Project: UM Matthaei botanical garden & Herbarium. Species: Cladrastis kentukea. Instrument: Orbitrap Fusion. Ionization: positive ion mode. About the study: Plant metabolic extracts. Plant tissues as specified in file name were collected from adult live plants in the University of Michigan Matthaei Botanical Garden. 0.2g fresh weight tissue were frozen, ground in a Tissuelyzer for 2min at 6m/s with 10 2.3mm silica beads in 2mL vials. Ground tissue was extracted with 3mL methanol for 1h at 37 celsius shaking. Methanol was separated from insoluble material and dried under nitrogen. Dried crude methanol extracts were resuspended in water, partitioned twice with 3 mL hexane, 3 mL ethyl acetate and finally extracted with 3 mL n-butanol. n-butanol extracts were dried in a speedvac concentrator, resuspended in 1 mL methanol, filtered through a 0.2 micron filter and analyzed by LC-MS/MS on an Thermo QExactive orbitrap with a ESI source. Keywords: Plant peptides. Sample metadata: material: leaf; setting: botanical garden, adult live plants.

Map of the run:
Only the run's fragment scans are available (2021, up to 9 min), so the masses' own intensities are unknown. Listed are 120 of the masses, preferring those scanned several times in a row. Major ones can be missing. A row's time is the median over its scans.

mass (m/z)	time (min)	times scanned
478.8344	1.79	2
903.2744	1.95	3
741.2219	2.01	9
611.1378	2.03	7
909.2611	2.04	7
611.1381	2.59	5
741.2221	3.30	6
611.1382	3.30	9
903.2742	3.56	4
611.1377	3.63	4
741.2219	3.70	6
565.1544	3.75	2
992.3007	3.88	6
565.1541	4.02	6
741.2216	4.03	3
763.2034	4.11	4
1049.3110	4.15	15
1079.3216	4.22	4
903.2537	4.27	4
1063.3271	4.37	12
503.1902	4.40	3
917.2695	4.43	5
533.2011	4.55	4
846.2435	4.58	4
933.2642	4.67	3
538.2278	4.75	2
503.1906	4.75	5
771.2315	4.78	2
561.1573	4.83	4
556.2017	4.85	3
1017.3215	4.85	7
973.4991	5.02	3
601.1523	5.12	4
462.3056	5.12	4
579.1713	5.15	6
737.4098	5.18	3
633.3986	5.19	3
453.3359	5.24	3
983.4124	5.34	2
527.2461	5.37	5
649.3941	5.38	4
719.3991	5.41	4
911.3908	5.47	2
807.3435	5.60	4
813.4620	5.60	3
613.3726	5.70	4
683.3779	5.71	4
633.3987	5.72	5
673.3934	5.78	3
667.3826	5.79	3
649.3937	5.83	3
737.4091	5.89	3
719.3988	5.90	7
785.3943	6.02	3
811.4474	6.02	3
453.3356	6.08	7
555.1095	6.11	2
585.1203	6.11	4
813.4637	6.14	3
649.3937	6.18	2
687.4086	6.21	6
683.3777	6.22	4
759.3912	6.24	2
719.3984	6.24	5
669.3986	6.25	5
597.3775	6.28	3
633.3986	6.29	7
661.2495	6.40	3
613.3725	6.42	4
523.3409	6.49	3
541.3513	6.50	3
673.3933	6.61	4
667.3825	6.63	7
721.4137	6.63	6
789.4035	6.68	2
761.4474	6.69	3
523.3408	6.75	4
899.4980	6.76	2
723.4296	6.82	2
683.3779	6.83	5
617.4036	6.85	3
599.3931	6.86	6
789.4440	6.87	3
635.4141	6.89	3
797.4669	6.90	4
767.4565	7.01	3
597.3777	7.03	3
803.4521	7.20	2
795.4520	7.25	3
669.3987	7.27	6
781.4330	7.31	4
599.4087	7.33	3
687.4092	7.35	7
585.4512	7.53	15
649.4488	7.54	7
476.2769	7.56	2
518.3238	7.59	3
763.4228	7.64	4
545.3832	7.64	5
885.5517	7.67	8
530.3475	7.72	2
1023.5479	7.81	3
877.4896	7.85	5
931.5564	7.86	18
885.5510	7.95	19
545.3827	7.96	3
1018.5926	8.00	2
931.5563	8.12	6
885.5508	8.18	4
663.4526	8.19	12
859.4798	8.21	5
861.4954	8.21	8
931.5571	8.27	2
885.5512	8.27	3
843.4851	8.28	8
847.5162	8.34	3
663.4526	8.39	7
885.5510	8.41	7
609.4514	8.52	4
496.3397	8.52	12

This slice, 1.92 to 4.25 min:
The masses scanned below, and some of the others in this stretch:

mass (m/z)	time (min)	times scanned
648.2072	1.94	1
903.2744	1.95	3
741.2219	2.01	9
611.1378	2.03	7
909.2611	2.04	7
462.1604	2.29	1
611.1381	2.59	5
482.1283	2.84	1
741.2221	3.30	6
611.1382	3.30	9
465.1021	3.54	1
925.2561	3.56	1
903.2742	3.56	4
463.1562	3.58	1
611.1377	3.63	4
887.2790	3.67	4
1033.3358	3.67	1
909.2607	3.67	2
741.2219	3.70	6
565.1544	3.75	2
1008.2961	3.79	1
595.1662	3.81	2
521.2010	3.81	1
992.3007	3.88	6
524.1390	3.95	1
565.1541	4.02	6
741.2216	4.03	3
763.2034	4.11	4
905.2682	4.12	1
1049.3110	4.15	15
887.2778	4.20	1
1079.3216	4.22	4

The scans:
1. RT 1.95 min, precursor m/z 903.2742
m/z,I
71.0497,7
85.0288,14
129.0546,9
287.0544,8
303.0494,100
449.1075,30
CC1OC(OCC2OC(Oc3c(-c4ccc(O)cc4)oc4cc(OC5OC(CO)C(O)C(O)C5OC5OC(C)C(O)C(O)C5O)cc(O)c4c3=O)C(O)C(O)C2O)C(O)C(O)C1O or a close isomer (C39H50O24, [M+H]+). Likely class: Flavonoids.
Annotated peaks: 449.1075 C21H21O11+; 303.0494 C15H11O7+; 287.0544 C15H11O6+; 129.0546 C6H9O3+; 85.0288 C4H5O2+; 71.0497 C4H7O+

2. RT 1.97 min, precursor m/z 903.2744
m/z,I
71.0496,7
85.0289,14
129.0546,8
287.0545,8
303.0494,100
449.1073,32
CC1OC(OCC2OC(Oc3c(-c4ccc(O)cc4)oc4cc(OC5OC(CO)C(O)C(O)C5OC5OC(C)C(O)C(O)C5O)cc(O)c4c3=O)C(O)C(O)C2O)C(O)C(O)C1O or a close isomer (C39H50O24, [M+H]+).
Annotated peaks: 449.1073 C21H21O11+; 303.0494 C15H11O7+; 287.0545 C15H11O6+; 129.0546 C6H9O3+; 85.0289 C4H5O2+; 71.0496 C4H7O+

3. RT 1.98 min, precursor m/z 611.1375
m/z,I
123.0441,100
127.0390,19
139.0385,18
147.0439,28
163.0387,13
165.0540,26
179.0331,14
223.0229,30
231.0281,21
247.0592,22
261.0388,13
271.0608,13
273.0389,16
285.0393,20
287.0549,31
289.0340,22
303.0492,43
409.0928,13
Ion formula C30H27O14+; adduct and structure open.
Annotated peaks: 409.0928 C22H17O8+; 303.0492 C15H11O7+; 289.0340 C14H9O7+; 287.0549 C15H11O6+; 285.0393 C15H9O6+; 273.0389 C14H9O6+; 271.0608 C15H11O5+; 261.0388 C13H9O6+; 247.0592 C13H11O5+; 231.0281 C12H7O5+; 223.0229 C10H7O6+; 179.0331 C9H7O4+; 165.0540 C9H9O3+; 163.0387 C9H7O3+; 147.0439 C9H7O2+; 139.0385 C7H7O3+; 127.0390 C6H7O3+; 123.0441 C7H7O2+

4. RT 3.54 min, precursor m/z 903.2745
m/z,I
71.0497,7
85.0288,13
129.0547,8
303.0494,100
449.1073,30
CC1OC(OCC2OC(Oc3c(-c4ccc(O)cc4)oc4cc(OC5OC(CO)C(O)C(O)C5OC5OC(C)C(O)C(O)C5O)cc(O)c4c3=O)C(O)C(O)C2O)C(O)C(O)C1O or a close isomer (C39H50O24, [M+H]+).
Annotated peaks: 449.1073 C21H21O11+; 303.0494 C15H11O7+; 129.0547 C6H9O3+; 85.0288 C4H5O2+; 71.0497 C4H7O+

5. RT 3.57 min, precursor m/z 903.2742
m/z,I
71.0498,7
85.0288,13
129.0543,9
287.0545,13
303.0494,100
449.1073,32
CC1OC(OCC2OC(Oc3c(-c4ccc(O)cc4)oc4cc(OC5OC(CO)C(O)C(O)C5OC5OC(C)C(O)C(O)C5O)cc(O)c4c3=O)C(O)C(O)C2O)C(O)C(O)C1O or a close isomer (C39H50O24, [M+H]+). Likely class: Flavonoids.
Annotated peaks: 449.1073 C21H21O11+; 303.0494 C15H11O7+; 287.0545 C15H11O6+; 129.0543 C6H9O3+; 85.0288 C4H5O2+; 71.0498 C4H7O+

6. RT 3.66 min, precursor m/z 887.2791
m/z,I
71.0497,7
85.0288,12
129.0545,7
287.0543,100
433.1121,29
[M+H]+ of C39H50O23; a weak lead is Astrasikokioside I, CC1OC(OCC2OC(Oc3c(-c4ccc(O)cc4)oc4cc(OC5OC(C)C(O)C(O)C5O)cc(O)c4c3=O)C(OC3OC(C)C(O)C(O)C3O)C(O)C2O)C(O)C(O)C1O or something close to it. Likely class: Flavonoids.
Annotated peaks: 433.1121 C21H21O10+; 287.0543 C15H11O6+; 129.0545 C6H9O3+; 85.0288 C4H5O2+; 71.0497 C4H7O+
Candidates for C39H50O23 [M+H]+, with the chance of each: Astrasikokioside I, CC1OC(OCC2OC(Oc3c(-c4ccc(O)cc4)oc4cc(OC5OC(C)C(O)C(O)C5O)cc(O)c4c3=O)C(OC3OC(C)C(O)C(O)C3O)C(O)C2O)C(O)C(O)C1O (0.27); Kaempferol 3-isorhamninoside-7-rhamnoside, CC1OC(Oc2cc(O)c3c(=O)c(OC4OC(COC5OC(C)C(OC6OC(C)C(O)C(O)C6O)C(O)C5O)C(O)C(O)C4O)c(-c4ccc(O)cc4)oc3c2)C(O)C(O)C1O (0.07); CC1OC(Oc2cc(O)c3c(=O)c(OC4OC(COC5OC(C)C(O)C(O)C5OC5OC(C)C(O)C(O)C5O)C(O)C(O)C4O)c(-c4ccc(O)cc4)oc3c2)C(O)C(O)C1O (0.04); something else (0.62)

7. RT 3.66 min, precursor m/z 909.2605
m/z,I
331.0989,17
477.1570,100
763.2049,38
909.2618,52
Likely formula C39H50O23 ([M+Na]+, ion C39H50NaO23+). Likely class: Flavonoids.
Annotated peaks: 909.2618 C39H50NaO23+ (precursor); 763.2049 C33H40NaO19+; 477.1570 C18H30NaO13+; 331.0989 C12H20NaO9+
Candidates for C39H50O23 [M+Na]+, with the chance of each: Astrasikokioside I, CC1OC(OCC2OC(Oc3c(-c4ccc(O)cc4)oc4cc(OC5OC(C)C(O)C(O)C5O)cc(O)c4c3=O)C(OC3OC(C)C(O)C(O)C3O)C(O)C2O)C(O)C(O)C1O (0.12); Kaempferol 3-isorhamninoside-7-rhamnoside, CC1OC(Oc2cc(O)c3c(=O)c(OC4OC(COC5OC(C)C(OC6OC(C)C(O)C(O)C6O)C(O)C5O)C(O)C(O)C4O)c(-c4ccc(O)cc4)oc3c2)C(O)C(O)C1O (0.04); something else (0.84)

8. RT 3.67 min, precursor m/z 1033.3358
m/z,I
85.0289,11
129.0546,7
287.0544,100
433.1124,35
Ion formula C45H61O27+; adduct and structure open. Likely class: Flavonoids.
Annotated peaks: 433.1124 C21H21O10+; 287.0544 C15H11O6+; 129.0546 C6H9O3+; 85.0289 C4H5O2+

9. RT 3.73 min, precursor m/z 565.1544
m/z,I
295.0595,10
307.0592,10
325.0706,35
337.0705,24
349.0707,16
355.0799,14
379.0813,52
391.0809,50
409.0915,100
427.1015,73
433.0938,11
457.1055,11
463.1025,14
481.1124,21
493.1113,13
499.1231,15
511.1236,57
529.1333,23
C26H28O14, seen as [M+H]+. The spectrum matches Isoschaftoside, Oc1ccc(-c2cc(=O)c3c(O)c(C4OCC(O)C(O)C4O)c(O)c(C4OC(CO)C(O)C(O)C4O)c3o2)cc1 (MSI level 2). Ambiguous: Schaftoside (O=c1cc(-c2ccc(O)cc2)oc2c(C3OCC(O)C(O)C3O)c(O)c(C3OC(CO)C(O)C(O)C3O)c(O)c12) fits too.
Annotated peaks: 529.1333 C26H25O12+ loss of 2 H2O; 511.1236 C26H23O11+ loss of 3 H2O; 499.1231 C25H23O11+; 493.1113 C26H21O10+; 481.1124 C25H21O10+; 463.1025 C25H19O9+; 427.1015 C22H19O9+; 355.0799 C19H15O7+; 337.0705 C19H13O6+; 325.0706 C18H13O6+; 307.0592 C18H11O5+; 295.0595 C17H11O5+

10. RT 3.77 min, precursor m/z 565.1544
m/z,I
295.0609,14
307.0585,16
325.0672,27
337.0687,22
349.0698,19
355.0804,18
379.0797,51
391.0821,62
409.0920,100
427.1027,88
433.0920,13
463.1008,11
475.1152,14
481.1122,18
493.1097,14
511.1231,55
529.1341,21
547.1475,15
Level 2: Isoschaftoside | C26H28O14 | [M+H]+ | c1(O)c(C2OCC(O)C(O)C2O)c(O)c(C2OC(CO)C(O)C(O)C2O)c2oc(-c3ccc(O)cc3)cc(=O)c12 Could also be Schaftoside (O=c1cc(-c2ccc(O)cc2)oc2c(C3OCC(O)C(O)C3O)c(O)c(C3OC(CO)C(O)C(O)C3O)c(O)c12). Compound class: Phenylpropanoids and polyketides / Flavonoids.
Annotated peaks: 529.1341 C26H25O12+ loss of 2 H2O; 511.1231 C26H23O11+ loss of 3 H2O; 481.1122 C25H21O10+; 463.1008 C25H19O9+; 433.0920 C24H17O8+; 427.1027 C22H19O9+; 355.0804 C19H15O7+; 295.0609 C17H11O5+

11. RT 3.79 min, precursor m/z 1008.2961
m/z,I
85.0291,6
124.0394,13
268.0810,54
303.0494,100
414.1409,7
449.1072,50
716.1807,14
Tentative composition C45H54NO25+.
Annotated peaks: 716.1807 C33H34NO17+; 449.1072 C21H21O11+; 414.1409 C18H24NO10+; 303.0494 C15H11O7+; 268.0810 C12H14NO6+; 85.0291 C4H5O2+

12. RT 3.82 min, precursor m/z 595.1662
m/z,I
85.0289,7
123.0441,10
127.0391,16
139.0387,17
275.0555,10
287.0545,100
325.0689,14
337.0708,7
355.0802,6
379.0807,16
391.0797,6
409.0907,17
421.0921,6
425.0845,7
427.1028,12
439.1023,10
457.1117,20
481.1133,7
Ion formula C27H31O15+; adduct and structure open.
Annotated peaks: 481.1133 C25H21O10+; 457.1117 C23H21O10+; 427.1028 C22H19O9+; 355.0802 C19H15O7+; 337.0708 C19H13O6+; 287.0545 C15H11O6+; 275.0555 C14H11O6+; 139.0387 C7H7O3+; 127.0391 C6H7O3+; 123.0441 C7H7O2+; 85.0289 C4H5O2+

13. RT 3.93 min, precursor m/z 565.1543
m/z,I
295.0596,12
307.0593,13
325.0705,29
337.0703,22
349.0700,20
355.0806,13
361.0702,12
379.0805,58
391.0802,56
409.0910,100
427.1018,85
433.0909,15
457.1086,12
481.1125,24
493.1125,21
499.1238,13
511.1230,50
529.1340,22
Neutral formula C26H28O14 ([M+H]+); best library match Isoschaftoside, SMILES O=c1cc(-c2ccc(O)cc2)oc2c(C3OC(CO)C(O)C(O)C3O)c(O)c(C3OCC(O)C(O)C3O)c(O)c12. The spectrum does not separate it from Schaftoside (O=c1cc(-c2ccc(O)cc2)oc2c(C3OCC(O)C(O)C3O)c(O)c(C3OC(CO)C(O)C(O)C3O)c(O)c12). (Phenylpropanoids and polyketides > Flavonoids).
Annotated peaks: 529.1340 C26H25O12+ loss of 2 H2O; 511.1230 C26H23O11+ loss of 3 H2O; 499.1238 C25H23O11+; 493.1125 C26H21O10+; 481.1125 C25H21O10+; 433.0909 C24H17O8+; 427.1018 C22H19O9+; 355.0806 C19H15O7+; 337.0703 C19H13O6+; 325.0705 C18H13O6+; 307.0593 C18H11O5+; 295.0596 C17H11O5+

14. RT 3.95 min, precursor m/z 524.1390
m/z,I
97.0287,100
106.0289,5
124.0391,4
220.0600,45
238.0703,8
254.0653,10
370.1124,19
Tentative composition C23H26NO13+.
Annotated peaks: 370.1124 C16H20NO9+; 254.0653 C11H12NO6+; 238.0703 C11H12NO5+; 220.0600 C11H10NO4+; 124.0391 C6H6NO2+; 106.0289 C6H4NO+; 97.0287 C5H5O2+

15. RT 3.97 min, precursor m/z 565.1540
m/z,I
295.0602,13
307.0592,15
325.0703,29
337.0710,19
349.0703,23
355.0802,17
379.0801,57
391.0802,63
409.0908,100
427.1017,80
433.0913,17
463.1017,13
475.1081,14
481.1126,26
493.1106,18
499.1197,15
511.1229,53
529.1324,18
Putatively Isoschaftoside (C26H28O14, [M+H]+): O=c1cc(-c2ccc(O)cc2)oc2c(C3OC(CO)C(O)C(O)C3O)c(O)c(C3OCC(O)C(O)C3O)c(O)c12 Could also be Schaftoside (O=c1cc(-c2ccc(O)cc2)oc2c(C3OCC(O)C(O)C3O)c(O)c(C3OC(CO)C(O)C(O)C3O)c(O)c12).
Annotated peaks: 529.1324 C26H25O12+ loss of 2 H2O; 511.1229 C26H23O11+ loss of 3 H2O; 493.1106 C26H21O10+; 481.1126 C25H21O10+; 475.1081 C19H23O14+ loss of C7H6; 463.1017 C25H19O9+; 433.0913 C24H17O8+; 427.1017 C22H19O9+; 355.0802 C19H15O7+; 337.0710 C19H13O6+; 325.0703 C18H13O6+; 307.0592 C18H11O5+; 295.0602 C17H11O5+

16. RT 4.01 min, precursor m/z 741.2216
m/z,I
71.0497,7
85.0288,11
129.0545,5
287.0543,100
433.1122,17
Likely formula C33H40O19 ([M+H]+, ion C33H41O19+). Likely class: Flavonoids.
Annotated peaks: 433.1122 C21H21O10+; 287.0543 C15H11O6+; 129.0545 C6H9O3+; 85.0288 C4H5O2+; 71.0497 C4H7O+
Candidates for C33H40O19 [M+H]+, with the chance of each: Kaempferol-3-Glucoside-2''-Rhamnoside-7-Rhamnoside, CC1OC(Oc2cc(O)c3c(=O)c(OC4OC(CO)C(O)C(O)C4OC4OC(C)C(O)C(O)C4O)c(-c4ccc(O)cc4)oc3c2)C(O)C(O)C1O (0.16); CC1OC(Oc2cc(O)c3c(=O)c(OC4OC(C)C(O)C(O)C4OC4OC(CO)C(O)C(O)C4O)c(-c4ccc(O)cc4)oc3c2)C(O)C(O)C1O (0.10); CC1OC(Oc2c(-c3ccc(O)cc3)oc3cc(OC4OC(CO)C(O)C(O)C4OC4OC(C)C(O)C(O)C4O)cc(O)c3c2=O)C(O)C(O)C1O (0.09); CC1OC(Oc2cc(O)c3c(=O)c(OC4OC(C)C(OC5OC(CO)C(O)C(O)C5O)C(O)C4O)c(-c4ccc(O)cc4)oc3c2)C(O)C(O)C1O (0.08); something else (0.57)

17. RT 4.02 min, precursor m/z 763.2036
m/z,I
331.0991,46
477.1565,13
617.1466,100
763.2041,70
Comes out with scan 16, and the two masses fit one molecule, C33H40O19, as [M+H]+ there and [M+Na]+ here. The ion is then C33H40NaO19+.
Annotated peaks: 763.2041 C33H40NaO19+ (precursor); 617.1466 C27H30NaO15+; 477.1565 C18H30NaO13+; 331.0991 C12H20NaO9+

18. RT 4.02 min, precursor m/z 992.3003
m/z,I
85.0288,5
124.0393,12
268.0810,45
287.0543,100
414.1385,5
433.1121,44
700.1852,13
Likely formula C45H53NO24 ([M+H]+, ion C45H54NO24+). Likely class: Flavonoids.
Annotated peaks: 700.1852 C33H34NO16+; 433.1121 C21H21O10+; 414.1385 C18H24NO10+; 287.0543 C15H11O6+; 268.0810 C12H14NO6+; 124.0393 C6H6NO2+; 85.0288 C4H5O2+

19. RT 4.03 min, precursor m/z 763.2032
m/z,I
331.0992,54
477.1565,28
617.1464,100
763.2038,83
Elutes with scan 16, and the two masses fit one molecule, C33H40O19, as [M+H]+ there and [M+Na]+ here. The ion is then C33H40NaO19+.
Annotated peaks: 763.2038 C33H40NaO19+ (precursor); 617.1464 C27H30NaO15+; 477.1565 C18H30NaO13+; 331.0992 C12H20NaO9+

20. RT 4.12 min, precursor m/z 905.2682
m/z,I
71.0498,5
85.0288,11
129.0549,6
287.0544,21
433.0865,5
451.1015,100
Tentative composition C42H49O22+. Likely class: Flavonoids.
Annotated peaks: 451.1015 C24H19O9+; 287.0544 C15H11O6+; 129.0549 C6H9O3+; 85.0288 C4H5O2+; 71.0498 C4H7O+

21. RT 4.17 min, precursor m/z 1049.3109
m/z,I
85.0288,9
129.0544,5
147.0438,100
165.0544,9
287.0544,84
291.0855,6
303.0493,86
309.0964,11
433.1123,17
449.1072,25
[M+H]+ of C48H56O26; a weak lead is CC1OC(OCC2OC(Oc3c(-c4ccc(O)c(O)c4)oc4cc(OC5OC(C)C(O)C(O)C5O)cc(O)c4c3=O)C(OC3OC(C)C(O)C(O)C3O)C(O)C2OC(=O)C=Cc2ccc(O)cc2)C(O)C(O)C1O or something close to it. Likely class: Flavonoids.
Annotated peaks: 449.1072 C21H21O11+; 433.1123 C21H21O10+; 309.0964 C15H17O7+; 303.0493 C15H11O7+; 291.0855 C15H15O6+; 287.0544 C15H11O6+; 165.0544 C9H9O3+; 147.0438 C9H7O2+; 129.0544 C6H9O3+; 85.0288 C4H5O2+

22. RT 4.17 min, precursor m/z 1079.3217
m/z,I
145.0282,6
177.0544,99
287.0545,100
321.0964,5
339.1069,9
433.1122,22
Ion formula C49H59O27+; adduct and structure open. Likely class: Flavonoids.
Annotated peaks: 433.1122 C21H21O10+; 339.1069 C16H19O8+; 321.0964 C16H17O7+; 287.0545 C15H11O6+; 177.0544 C10H9O3+; 145.0282 C9H5O2+

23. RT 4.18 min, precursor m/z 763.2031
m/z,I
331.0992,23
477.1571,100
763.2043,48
Comes out with scan 16, and the two masses fit one molecule, C33H40O19, as [M+H]+ there and [M+Na]+ here. Clitorin, CC1OC(OCC2OC(Oc3c(-c4ccc(O)cc4)oc4cc(O)cc(O)c4c3=O)C(OC3OC(C)C(O)C(O)C3O)C(O)C2O)C(O)C(O)C1O or a close isomer (C33H40O19, [M+Na]+). Likely class: Flavonoids.
Annotated peaks: 763.2043 C33H40NaO19+ (precursor); 477.1571 C18H30NaO13+; 331.0992 C12H20NaO9+
Candidates for C33H40O19 [M+Na]+, with the chance of each: Clitorin, CC1OC(OCC2OC(Oc3c(-c4ccc(O)cc4)oc4cc(O)cc(O)c4c3=O)C(OC3OC(C)C(O)C(O)C3O)C(O)C2O)C(O)C(O)C1O (0.22); CC1OC(OCC2OC(Oc3c(-c4ccc(O)cc4)oc4cc(O)cc(O)c4c3=O)C(O)C(OC3OC(C)C(O)C(O)C3O)C2O)C(O)C(O)C1O (0.09); something else (0.69)

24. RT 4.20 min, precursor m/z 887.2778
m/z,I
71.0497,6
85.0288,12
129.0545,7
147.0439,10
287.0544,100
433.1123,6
[M+H]+ of C39H50O23; a weak lead is Astrasikokioside I, CC1OC(OCC2OC(Oc3c(-c4ccc(O)cc4)oc4cc(OC5OC(C)C(O)C(O)C5O)cc(O)c4c3=O)C(OC3OC(C)C(O)C(O)C3O)C(O)C2O)C(O)C(O)C1O or something close to it. Likely class: Flavonoids.
Annotated peaks: 433.1123 C21H21O10+; 287.0544 C15H11O6+; 147.0439 C9H7O2+; 129.0545 C6H9O3+; 85.0288 C4H5O2+; 71.0497 C4H7O+
Candidates for C39H50O23 [M+H]+, with the chance of each: Astrasikokioside I, CC1OC(OCC2OC(Oc3c(-c4ccc(O)cc4)oc4cc(OC5OC(C)C(O)C(O)C5O)cc(O)c4c3=O)C(OC3OC(C)C(O)C(O)C3O)C(O)C2O)C(O)C(O)C1O (0.27); Kaempferol 3-isorhamninoside-7-rhamnoside, CC1OC(Oc2cc(O)c3c(=O)c(OC4OC(COC5OC(C)C(OC6OC(C)C(O)C(O)C6O)C(O)C5O)C(O)C(O)C4O)c(-c4ccc(O)cc4)oc3c2)C(O)C(O)C1O (0.07); CC1OC(Oc2cc(O)c3c(=O)c(OC4OC(COC5OC(C)C(O)C(O)C5OC5OC(C)C(O)C(O)C5O)C(O)C(O)C4O)c(-c4ccc(O)cc4)oc3c2)C(O)C(O)C1O (0.04); something else (0.62)

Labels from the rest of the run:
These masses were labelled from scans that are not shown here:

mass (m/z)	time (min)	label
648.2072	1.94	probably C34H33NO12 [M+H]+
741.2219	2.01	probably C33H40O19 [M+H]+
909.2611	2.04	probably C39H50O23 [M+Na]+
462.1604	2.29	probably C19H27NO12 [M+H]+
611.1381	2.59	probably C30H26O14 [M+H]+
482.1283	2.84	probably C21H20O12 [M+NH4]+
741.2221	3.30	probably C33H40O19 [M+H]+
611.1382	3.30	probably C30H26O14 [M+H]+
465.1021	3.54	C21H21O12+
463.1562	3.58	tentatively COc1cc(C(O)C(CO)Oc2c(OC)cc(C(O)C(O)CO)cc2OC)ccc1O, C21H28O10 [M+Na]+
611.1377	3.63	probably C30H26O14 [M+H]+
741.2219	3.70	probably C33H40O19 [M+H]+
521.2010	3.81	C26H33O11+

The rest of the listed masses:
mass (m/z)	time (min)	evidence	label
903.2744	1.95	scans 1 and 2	CC1OC(OCC2OC(Oc3c(-c4ccc(O)cc4)oc4cc(OC5OC(CO)C(O)C(O)C5OC5OC(C)C(O)C(O)C5O)cc(O)c4c3=O)C(O)C(O)C2O)C(O)C(O)C1O or an isomer, C39H50O24 [M+H]+
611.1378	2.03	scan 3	C30H27O14+
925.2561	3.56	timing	probably [M+Na]+ of the molecule that gives 903.2742 (C39H50O24)
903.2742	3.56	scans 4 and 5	CC1OC(OCC2OC(Oc3c(-c4ccc(O)cc4)oc4cc(OC5OC(CO)C(O)C(O)C5OC5OC(C)C(O)C(O)C5O)cc(O)c4c3=O)C(O)C(O)C2O)C(O)C(O)C1O or an isomer, C39H50O24 [M+H]+
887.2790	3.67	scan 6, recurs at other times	tentatively Astrasikokioside I or an isomer, C39H50O23 [M+H]+ (perhaps background, or a peak's tail)
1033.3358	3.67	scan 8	C45H61O27+
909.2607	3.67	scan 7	probably C39H50O23 [M+Na]+
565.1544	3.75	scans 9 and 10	putatively Isoschaftoside or an isomer, C26H28O14 [M+H]+
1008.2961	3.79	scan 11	tentatively C45H54NO25+
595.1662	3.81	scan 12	C27H31O15+
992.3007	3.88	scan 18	probably C45H53NO24 [M+H]+
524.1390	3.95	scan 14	tentatively C23H26NO13+
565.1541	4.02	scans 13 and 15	putatively Isoschaftoside or an isomer, C26H28O14 [M+H]+
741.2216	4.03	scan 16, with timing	probably [M+H]+ of the molecule that gives 763.2034 (Clitorin or an isomer)
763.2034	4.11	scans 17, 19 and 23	Clitorin or an isomer, C33H40O19 [M+Na]+
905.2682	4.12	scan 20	tentatively C42H49O22+
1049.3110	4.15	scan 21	tentatively CC1OC(OCC2OC(Oc3c(-c4ccc(O)c(O)c4)oc4cc(OC5OC(C)C(O)C(O)C5O)cc(O)c4c3=O)C(OC3OC(C)C(O)C(O)C3O)C(O)C2OC(=O)C=Cc2ccc(O)cc2)C(O)C(O)C1O or an isomer, C48H56O26 [M+H]+
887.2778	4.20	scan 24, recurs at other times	tentatively Astrasikokioside I or an isomer, C39H50O23 [M+H]+ (perhaps background, or a peak's tail)
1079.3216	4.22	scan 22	C49H59O27+

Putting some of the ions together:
- At 3.56 min, 2 masses probably come from one molecule, CC1OC(OCC2OC(Oc3c(-c4ccc(O)cc4)oc4cc(OC5OC(CO)C(O)C(O)C5OC5OC(C)C(O)C(O)C5O)cc(O)c4c3=O)C(O)C(O)C2O)C(O)C(O)C1O or an isomer (C39H50O24): 903.2742 [M+H]+ and 925.2561 [M+Na]+.
- At 4.11 min, 2 masses probably come from one molecule, Clitorin or an isomer (C33H40O19): 763.2034 [M+Na]+ and 741.2216 [M+H]+.